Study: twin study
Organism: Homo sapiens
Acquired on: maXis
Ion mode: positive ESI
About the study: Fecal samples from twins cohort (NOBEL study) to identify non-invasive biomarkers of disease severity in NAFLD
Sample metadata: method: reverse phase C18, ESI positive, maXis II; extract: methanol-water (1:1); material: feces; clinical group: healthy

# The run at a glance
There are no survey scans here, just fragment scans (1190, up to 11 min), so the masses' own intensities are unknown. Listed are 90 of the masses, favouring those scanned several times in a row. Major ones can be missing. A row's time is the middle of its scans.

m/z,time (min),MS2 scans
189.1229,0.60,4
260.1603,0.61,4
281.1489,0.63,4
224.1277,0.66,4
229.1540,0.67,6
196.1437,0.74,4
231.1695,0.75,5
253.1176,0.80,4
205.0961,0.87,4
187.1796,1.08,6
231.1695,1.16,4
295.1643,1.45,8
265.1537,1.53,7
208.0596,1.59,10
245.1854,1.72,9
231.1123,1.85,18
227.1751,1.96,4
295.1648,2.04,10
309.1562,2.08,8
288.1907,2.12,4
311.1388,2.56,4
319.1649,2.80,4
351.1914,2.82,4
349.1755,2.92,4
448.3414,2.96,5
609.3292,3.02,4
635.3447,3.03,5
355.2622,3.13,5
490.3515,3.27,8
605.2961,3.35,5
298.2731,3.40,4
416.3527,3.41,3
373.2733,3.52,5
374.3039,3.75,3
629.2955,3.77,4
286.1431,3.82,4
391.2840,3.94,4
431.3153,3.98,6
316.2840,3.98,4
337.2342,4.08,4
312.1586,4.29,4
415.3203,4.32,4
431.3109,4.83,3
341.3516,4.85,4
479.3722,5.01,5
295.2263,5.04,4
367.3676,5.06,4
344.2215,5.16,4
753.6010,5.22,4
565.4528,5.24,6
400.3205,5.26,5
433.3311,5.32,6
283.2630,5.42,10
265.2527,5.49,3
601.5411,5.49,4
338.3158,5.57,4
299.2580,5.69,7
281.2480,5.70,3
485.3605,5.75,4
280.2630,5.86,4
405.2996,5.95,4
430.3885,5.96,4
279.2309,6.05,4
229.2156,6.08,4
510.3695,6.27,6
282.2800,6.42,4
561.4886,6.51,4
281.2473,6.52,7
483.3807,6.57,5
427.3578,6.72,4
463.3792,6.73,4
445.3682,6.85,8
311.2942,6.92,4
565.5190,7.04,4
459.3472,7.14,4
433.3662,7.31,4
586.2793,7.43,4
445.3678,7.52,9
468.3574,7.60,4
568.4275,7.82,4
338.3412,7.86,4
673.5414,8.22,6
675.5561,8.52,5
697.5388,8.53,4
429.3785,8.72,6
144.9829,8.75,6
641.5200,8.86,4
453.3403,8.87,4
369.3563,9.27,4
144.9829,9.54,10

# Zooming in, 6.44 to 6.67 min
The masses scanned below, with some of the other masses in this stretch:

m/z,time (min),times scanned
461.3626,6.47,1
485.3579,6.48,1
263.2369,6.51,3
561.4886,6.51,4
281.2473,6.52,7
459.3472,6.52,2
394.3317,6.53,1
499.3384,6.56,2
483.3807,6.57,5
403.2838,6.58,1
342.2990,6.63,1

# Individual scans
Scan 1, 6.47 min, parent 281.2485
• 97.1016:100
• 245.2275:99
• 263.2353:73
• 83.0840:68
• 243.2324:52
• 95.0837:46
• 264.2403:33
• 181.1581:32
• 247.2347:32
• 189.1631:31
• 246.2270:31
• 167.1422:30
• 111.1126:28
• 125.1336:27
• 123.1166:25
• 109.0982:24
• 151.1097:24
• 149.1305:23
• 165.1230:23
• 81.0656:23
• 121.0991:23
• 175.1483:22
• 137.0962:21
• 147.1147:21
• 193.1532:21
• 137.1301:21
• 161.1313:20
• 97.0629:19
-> Composition C18H33O2+; not identified further. A better scan would help confirm this.
Peaks:
83.0840: C6H11+
95.0837: C7H11+
97.0629: C6H9O+
97.1016: C7H13+
121.0991: C9H13+
123.1166: C9H15+
137.0962: C9H13O+
137.1301: C10H17+
147.1147: C11H15+
149.1305: C11H17+
151.1097: C10H15O+
167.1422: C11H19O+
181.1581: C12H21O+
263.2353: C18H31O+ (H2O lost)

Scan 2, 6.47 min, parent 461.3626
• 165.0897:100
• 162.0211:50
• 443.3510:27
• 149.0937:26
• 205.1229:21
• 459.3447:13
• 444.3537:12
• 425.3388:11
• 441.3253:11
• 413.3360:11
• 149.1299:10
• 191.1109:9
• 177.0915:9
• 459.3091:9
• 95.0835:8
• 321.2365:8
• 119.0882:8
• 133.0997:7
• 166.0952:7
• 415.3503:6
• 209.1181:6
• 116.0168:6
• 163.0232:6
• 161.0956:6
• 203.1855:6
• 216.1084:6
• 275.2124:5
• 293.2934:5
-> Tentative composition C29H49O4+. Class: Prenol lipids.
Ranked candidates for C29H48O4 [M+H]+:
13'-carboxy-alpha-tocopherol, Cc1c(C)c2c(c(C)c1O)CCC(C)(CCCC(C)CCCC(C)CCCC(C)C(=O)O)O2, p=39%
something else, p=61%
Peaks:
95.0835: C7H11+
133.0997: C10H13+
149.0937: C10H13O+
161.0956: C11H13O+
165.0897: C10H13O2+
413.3360: C28H45O2+ (CH4O2 lost)
415.3503: C28H47O2+ (CH2O2 lost)
425.3388: C29H45O2+ (2 H2O lost)
443.3510: C29H47O3+ (H2O lost)

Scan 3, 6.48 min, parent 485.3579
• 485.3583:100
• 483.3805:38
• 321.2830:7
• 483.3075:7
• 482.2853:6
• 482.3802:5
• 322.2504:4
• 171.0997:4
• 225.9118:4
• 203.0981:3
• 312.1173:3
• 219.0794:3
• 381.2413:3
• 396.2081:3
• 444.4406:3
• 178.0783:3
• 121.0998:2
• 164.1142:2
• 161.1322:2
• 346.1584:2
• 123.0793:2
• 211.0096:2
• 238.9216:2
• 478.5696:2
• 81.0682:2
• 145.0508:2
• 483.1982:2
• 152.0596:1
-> Tentative composition C29H50NaO4+. A better scan would help confirm this.

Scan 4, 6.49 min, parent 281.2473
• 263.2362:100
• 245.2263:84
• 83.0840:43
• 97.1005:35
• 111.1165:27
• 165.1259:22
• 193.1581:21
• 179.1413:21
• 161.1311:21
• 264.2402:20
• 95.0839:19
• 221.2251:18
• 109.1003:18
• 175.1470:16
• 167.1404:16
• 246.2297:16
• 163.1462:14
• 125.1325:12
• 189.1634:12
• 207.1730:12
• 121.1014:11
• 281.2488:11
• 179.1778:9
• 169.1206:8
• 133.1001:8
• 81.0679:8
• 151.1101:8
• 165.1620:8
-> C18H33O2+; most likely C18H32O2 as [M+H]+. No structure assigned. Class: Fatty Acyls.
Peaks:
81.0679: C6H9+
83.0840: C6H11+
95.0839: C7H11+
97.1005: C7H13+
109.1003: C8H13+
111.1165: C8H15+
121.1014: C9H13+
125.1325: C9H17+
133.1001: C10H13+
151.1101: C10H15O+
163.1462: C12H19+
165.1259: C11H17O+
165.1620: C12H21+
167.1404: C11H19O+
169.1206: C10H17O2+
179.1413: C12H19O+
179.1778: C13H23+
193.1581: C13H21O+ (C5H12O lost)
207.1730: C14H23O+ (C4H10O lost)
221.2251: C16H29+ (C2H4O2 lost)
245.2263: C18H29+ (2 H2O lost)
263.2362: C18H31O+ (H2O lost)

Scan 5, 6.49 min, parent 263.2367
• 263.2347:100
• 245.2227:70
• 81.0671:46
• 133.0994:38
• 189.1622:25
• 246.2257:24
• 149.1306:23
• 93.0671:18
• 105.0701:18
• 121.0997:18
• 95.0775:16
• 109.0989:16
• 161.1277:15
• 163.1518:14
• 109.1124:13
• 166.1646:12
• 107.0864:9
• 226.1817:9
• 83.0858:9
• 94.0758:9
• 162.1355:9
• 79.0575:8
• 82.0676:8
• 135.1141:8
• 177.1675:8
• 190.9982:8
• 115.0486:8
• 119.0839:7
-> Appears at about the same time as scan 4, and the two masses fit one molecule, C18H32O2, as [M+H]+ there and [M+H-H2O]+ here. So this ion is probably C18H31O+.

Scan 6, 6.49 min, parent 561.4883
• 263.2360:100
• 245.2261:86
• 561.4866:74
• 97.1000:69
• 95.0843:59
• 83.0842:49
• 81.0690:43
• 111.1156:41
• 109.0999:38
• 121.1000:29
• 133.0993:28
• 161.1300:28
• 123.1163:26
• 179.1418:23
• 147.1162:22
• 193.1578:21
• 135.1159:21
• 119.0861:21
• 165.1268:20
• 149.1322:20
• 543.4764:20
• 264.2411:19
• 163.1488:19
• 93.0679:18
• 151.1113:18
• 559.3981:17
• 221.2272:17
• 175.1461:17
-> Comes out with scan 4, and the two masses fit one molecule, C18H32O2, as [M+H]+ there and [2M+H]+ here. So this ion is probably C36H65O4+.
Peaks:
81.0690: C6H9+
83.0842: C6H11+
93.0679: C7H9+
95.0843: C7H11+
97.1000: C7H13+
109.0999: C8H13+
111.1156: C8H15+
121.1000: C9H13+
123.1163: C9H15+
133.0993: C10H13+
135.1159: C10H15+
147.1162: C11H15+
149.1322: C11H17+
151.1113: C10H15O+
161.1300: C12H17+
165.1268: C11H17O+
175.1461: C13H19+
179.1418: C12H19O+
193.1578: C13H21O+
245.2261: C18H29+
263.2360: C18H31O+
543.4764: C36H63O3+ (H2O lost)
561.4866: C36H65O4+ (precursor)

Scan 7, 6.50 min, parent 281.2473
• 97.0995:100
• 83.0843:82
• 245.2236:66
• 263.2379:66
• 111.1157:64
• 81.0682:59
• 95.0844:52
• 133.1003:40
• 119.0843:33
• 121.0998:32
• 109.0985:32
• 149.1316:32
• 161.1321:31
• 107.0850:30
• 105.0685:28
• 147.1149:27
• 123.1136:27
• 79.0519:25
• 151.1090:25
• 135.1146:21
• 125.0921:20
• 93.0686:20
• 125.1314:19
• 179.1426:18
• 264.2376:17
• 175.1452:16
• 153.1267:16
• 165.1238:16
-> C18H33O2+; most likely C18H32O2 as [M+H]+. No structure assigned. Class: Fatty Acyls.
Peaks:
81.0682: C6H9+
83.0843: C6H11+
93.0686: C7H9+
95.0844: C7H11+
97.0995: C7H13+
105.0685: C8H9+
107.0850: C8H11+
111.1157: C8H15+
119.0843: C9H11+
121.0998: C9H13+
125.1314: C9H17+
133.1003: C10H13+
135.1146: C10H15+
147.1149: C11H15+
149.1316: C11H17+
153.1267: C10H17O+
179.1426: C12H19O+
245.2236: C18H29+ (2 H2O lost)

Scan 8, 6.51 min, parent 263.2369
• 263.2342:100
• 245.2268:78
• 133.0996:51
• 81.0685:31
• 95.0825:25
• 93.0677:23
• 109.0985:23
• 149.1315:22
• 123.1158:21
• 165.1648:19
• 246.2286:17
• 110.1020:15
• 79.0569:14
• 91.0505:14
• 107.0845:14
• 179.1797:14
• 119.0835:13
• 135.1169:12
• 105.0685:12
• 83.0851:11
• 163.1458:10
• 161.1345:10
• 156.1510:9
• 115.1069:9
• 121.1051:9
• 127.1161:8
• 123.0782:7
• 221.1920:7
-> Comes out with scan 4, and the two masses fit one molecule, C18H32O2, as [M+H]+ there and [M+H-H2O]+ here. That would make the ion C18H31O+.

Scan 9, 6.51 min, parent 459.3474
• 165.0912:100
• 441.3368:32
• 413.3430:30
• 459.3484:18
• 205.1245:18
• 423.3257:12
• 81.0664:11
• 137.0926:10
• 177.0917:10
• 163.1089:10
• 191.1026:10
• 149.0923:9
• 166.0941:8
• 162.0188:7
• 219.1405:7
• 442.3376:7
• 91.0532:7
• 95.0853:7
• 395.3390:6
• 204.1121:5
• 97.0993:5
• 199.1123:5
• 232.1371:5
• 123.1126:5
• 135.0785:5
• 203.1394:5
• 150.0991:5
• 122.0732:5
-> C29H47O4+; most likely C29H46O4 as [M+H]+. No structure assigned. A better scan would help confirm this.
Ranked candidates for C29H46O4 [M+H]+:
Cc1c(C)c2c(c(C=O)c1O)CCC(C)(C(=O)CCC(C)CCCC(C)CCCC(C)C)O2, p=16%
CC(=CCCC(C)CCCC(C)CCCC1(C)CCc2c(C)c(O)c(C)c(C)c2O1)C(=O)O (in silico), p=9%
something else, p=75%
Peaks:
91.0532: C7H7+
95.0853: C7H11+
97.0993: C7H13+
135.0785: C9H11O+
165.0912: C10H13O2+
423.3257: C29H43O2+ (2 H2O lost)
441.3368: C29H45O3+ (H2O lost)
459.3484: C29H47O4+ (precursor)

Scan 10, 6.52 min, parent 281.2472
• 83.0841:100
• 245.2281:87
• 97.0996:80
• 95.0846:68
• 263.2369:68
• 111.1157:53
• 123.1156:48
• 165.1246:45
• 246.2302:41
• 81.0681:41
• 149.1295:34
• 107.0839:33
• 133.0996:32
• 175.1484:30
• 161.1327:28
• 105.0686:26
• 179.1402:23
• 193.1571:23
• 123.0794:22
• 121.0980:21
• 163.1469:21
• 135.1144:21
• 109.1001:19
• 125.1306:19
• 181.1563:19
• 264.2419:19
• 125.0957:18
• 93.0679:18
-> Composition C18H33O2+; not identified further. Class: Fatty Acyls.
Peaks:
81.0681: C6H9+
83.0841: C6H11+
93.0679: C7H9+
95.0846: C7H11+
97.0996: C7H13+
105.0686: C8H9+
107.0839: C8H11+
109.1001: C8H13+
111.1157: C8H15+
123.0794: C8H11O+
123.1156: C9H15+
125.0957: C8H13O+
125.1306: C9H17+
133.0996: C10H13+
135.1144: C10H15+
163.1469: C12H19+
179.1402: C12H19O+
181.1563: C12H21O+
193.1571: C13H21O+ (C5H12O lost)
263.2369: C18H31O+ (H2O lost)

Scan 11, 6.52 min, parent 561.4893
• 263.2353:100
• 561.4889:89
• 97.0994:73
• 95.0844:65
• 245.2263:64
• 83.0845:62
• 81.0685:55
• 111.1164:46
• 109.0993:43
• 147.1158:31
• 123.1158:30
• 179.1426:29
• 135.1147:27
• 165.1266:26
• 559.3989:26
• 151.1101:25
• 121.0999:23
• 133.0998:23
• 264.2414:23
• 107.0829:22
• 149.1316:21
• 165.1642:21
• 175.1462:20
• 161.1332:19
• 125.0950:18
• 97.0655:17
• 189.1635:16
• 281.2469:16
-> Appears at about the same time as scan 4, and together they fit one molecule, C18H32O2, as [M+H]+ there and [2M+H]+ here. That would make the ion C36H65O4+.
Peaks:
81.0685: C6H9+
83.0845: C6H11+
95.0844: C7H11+
97.0994: C7H13+
109.0993: C8H13+
111.1164: C8H15+
121.0999: C9H13+
123.1158: C9H15+
125.0950: C8H13O+
133.0998: C10H13+
135.1147: C10H15+
147.1158: C11H15+
149.1316: C11H17+
151.1101: C10H15O+
165.1266: C11H17O+
175.1462: C13H19+
179.1426: C12H19O+
189.1635: C14H21+
245.2263: C18H29+
263.2353: C18H31O+
281.2469: C18H33O2+
561.4889: C36H65O4+ (precursor)

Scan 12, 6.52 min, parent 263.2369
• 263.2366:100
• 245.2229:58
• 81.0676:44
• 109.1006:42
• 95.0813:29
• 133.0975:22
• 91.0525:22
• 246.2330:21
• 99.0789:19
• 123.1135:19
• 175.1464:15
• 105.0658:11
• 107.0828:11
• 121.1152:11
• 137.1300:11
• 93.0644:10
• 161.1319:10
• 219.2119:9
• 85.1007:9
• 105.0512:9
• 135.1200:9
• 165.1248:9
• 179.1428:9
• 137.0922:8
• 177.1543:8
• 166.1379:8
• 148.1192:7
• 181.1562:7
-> Appears at about the same time as scan 4, and together they fit one molecule, C18H32O2, as [M+H]+ there and [M+H-H2O]+ here. So this ion is probably C18H31O+.
Peaks:
85.1007: C6H13+
91.0525: C7H7+
99.0789: C6H11O+
109.1006: C8H13+
137.1300: C10H17+
161.1319: C12H17+
165.1248: C11H17O+ (C7H14 lost)
175.1464: C13H19+ (C5H12O lost)
179.1428: C12H19O+ (C6H12 lost)
181.1562: C12H21O+ (C6H10 lost)
245.2229: C18H29+ (H2O lost)
263.2366: C18H31O+ (precursor)

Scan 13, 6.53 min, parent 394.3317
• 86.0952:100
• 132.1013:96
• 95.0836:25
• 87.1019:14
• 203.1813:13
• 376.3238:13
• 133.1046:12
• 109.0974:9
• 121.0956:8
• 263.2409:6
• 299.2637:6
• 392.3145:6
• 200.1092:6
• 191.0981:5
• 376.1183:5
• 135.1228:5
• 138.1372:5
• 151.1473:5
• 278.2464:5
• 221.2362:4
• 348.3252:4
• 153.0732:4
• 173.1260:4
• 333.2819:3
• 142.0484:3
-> A weak lead: FA 18:2 amide of leucine, C24H43NO3, [M+H]+. A better scan would help confirm this.
Peaks:
86.0952: C5H12N+
95.0836: C7H11+
132.1013: C6H14NO2+
151.1473: C11H19+
278.2464: C18H32NO+
348.3252: C23H42NO+ (CH2O2 lost)

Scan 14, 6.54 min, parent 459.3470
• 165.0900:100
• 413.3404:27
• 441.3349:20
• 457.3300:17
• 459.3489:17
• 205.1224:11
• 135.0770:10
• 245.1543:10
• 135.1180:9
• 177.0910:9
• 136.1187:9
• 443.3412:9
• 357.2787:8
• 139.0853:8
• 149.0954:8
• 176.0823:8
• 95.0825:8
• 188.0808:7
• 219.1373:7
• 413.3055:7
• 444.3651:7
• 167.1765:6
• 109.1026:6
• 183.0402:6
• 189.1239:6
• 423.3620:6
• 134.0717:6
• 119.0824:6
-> Tentative composition C29H47O4+.
Peaks:
149.0954: C10H13O+
165.0900: C10H13O2+
177.0910: C11H13O2+
205.1224: C13H17O2+
219.1373: C14H19O2+
357.2787: C24H37O2+
413.3055: C27H41O3+ (C2H6O lost)
413.3404: C28H45O2+ (CH2O2 lost)
441.3349: C29H45O3+ (H2O lost)
459.3489: C29H47O4+ (precursor)

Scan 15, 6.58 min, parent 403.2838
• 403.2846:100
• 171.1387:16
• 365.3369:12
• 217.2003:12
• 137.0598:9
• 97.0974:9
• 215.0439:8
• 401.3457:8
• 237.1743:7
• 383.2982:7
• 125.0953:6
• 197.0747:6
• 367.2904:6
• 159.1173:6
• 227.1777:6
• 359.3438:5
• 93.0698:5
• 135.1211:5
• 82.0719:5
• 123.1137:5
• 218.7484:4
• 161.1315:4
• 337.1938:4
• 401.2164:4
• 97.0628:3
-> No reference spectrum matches. No formula scored well. Fragments with one fitting formula: 161.1315 C12H17+, 93.0698 C7H9+.

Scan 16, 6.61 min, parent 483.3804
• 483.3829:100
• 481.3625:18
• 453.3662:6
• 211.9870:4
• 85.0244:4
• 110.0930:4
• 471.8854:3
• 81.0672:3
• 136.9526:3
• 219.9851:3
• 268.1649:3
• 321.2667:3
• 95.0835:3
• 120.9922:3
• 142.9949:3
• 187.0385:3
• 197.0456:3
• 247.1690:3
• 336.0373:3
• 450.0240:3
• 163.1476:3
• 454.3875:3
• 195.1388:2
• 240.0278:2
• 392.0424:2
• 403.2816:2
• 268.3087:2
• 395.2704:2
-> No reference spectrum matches. No formula scored well. Neutral losses: CH2O to 453.3662. Fragments with one fitting formula: 163.1476 C12H19+.

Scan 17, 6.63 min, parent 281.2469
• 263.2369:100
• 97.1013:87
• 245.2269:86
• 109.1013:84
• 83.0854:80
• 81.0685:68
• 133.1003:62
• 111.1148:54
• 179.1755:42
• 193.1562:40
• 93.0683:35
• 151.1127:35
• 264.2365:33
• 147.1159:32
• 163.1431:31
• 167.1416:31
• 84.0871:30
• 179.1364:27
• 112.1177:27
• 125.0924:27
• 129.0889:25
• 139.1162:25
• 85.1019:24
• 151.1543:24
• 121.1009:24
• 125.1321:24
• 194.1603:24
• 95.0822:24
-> Composition C18H33O2+; not identified further.
Peaks:
81.0685: C6H9+
83.0854: C6H11+
85.1019: C6H13+
93.0683: C7H9+
97.1013: C7H13+
109.1013: C8H13+
111.1148: C8H15+
121.1009: C9H13+
125.1321: C9H17+
129.0889: C7H13O2+
133.1003: C10H13+
147.1159: C11H15+
167.1416: C11H19O+
193.1562: C13H21O+ (C5H12O lost)
263.2369: C18H31O+ (H2O lost)

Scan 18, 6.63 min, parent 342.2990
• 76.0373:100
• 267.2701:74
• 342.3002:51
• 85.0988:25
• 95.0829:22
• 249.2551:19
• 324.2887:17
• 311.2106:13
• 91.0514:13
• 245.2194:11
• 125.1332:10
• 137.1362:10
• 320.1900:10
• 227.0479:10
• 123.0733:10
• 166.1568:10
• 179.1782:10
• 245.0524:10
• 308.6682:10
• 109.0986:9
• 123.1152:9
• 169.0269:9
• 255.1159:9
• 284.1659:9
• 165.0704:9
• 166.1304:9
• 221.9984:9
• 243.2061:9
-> Composition C20H40NO3+; not identified further.

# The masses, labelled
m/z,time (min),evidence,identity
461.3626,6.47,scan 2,tentatively C29H49O4+
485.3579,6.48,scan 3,tentatively C29H50NaO4+
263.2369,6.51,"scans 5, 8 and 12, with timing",probably [M+H-H2O]+ of the molecule that gives 281.2473 (C18H32O2)
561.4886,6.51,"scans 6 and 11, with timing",probably [2M+H]+ of the molecule that gives 281.2473 (C18H32O2)
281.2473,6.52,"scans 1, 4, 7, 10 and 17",probably C18H32O2 [M+H]+
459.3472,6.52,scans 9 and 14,probably C29H46O4 [M+H]+
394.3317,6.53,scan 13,"tentatively FA 18:2 amide of leucine, C24H43NO3 [M+H]+"
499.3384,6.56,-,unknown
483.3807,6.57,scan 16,unknown
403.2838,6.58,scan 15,unknown
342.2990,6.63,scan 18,probably C20H40NO3+

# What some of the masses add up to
- At 6.52 min, 3 masses probably come from one molecule, C18H32O2: 281.2473 [M+H]+, 263.2369 [M+H-H2O]+ and 561.4886 [2M+H]+.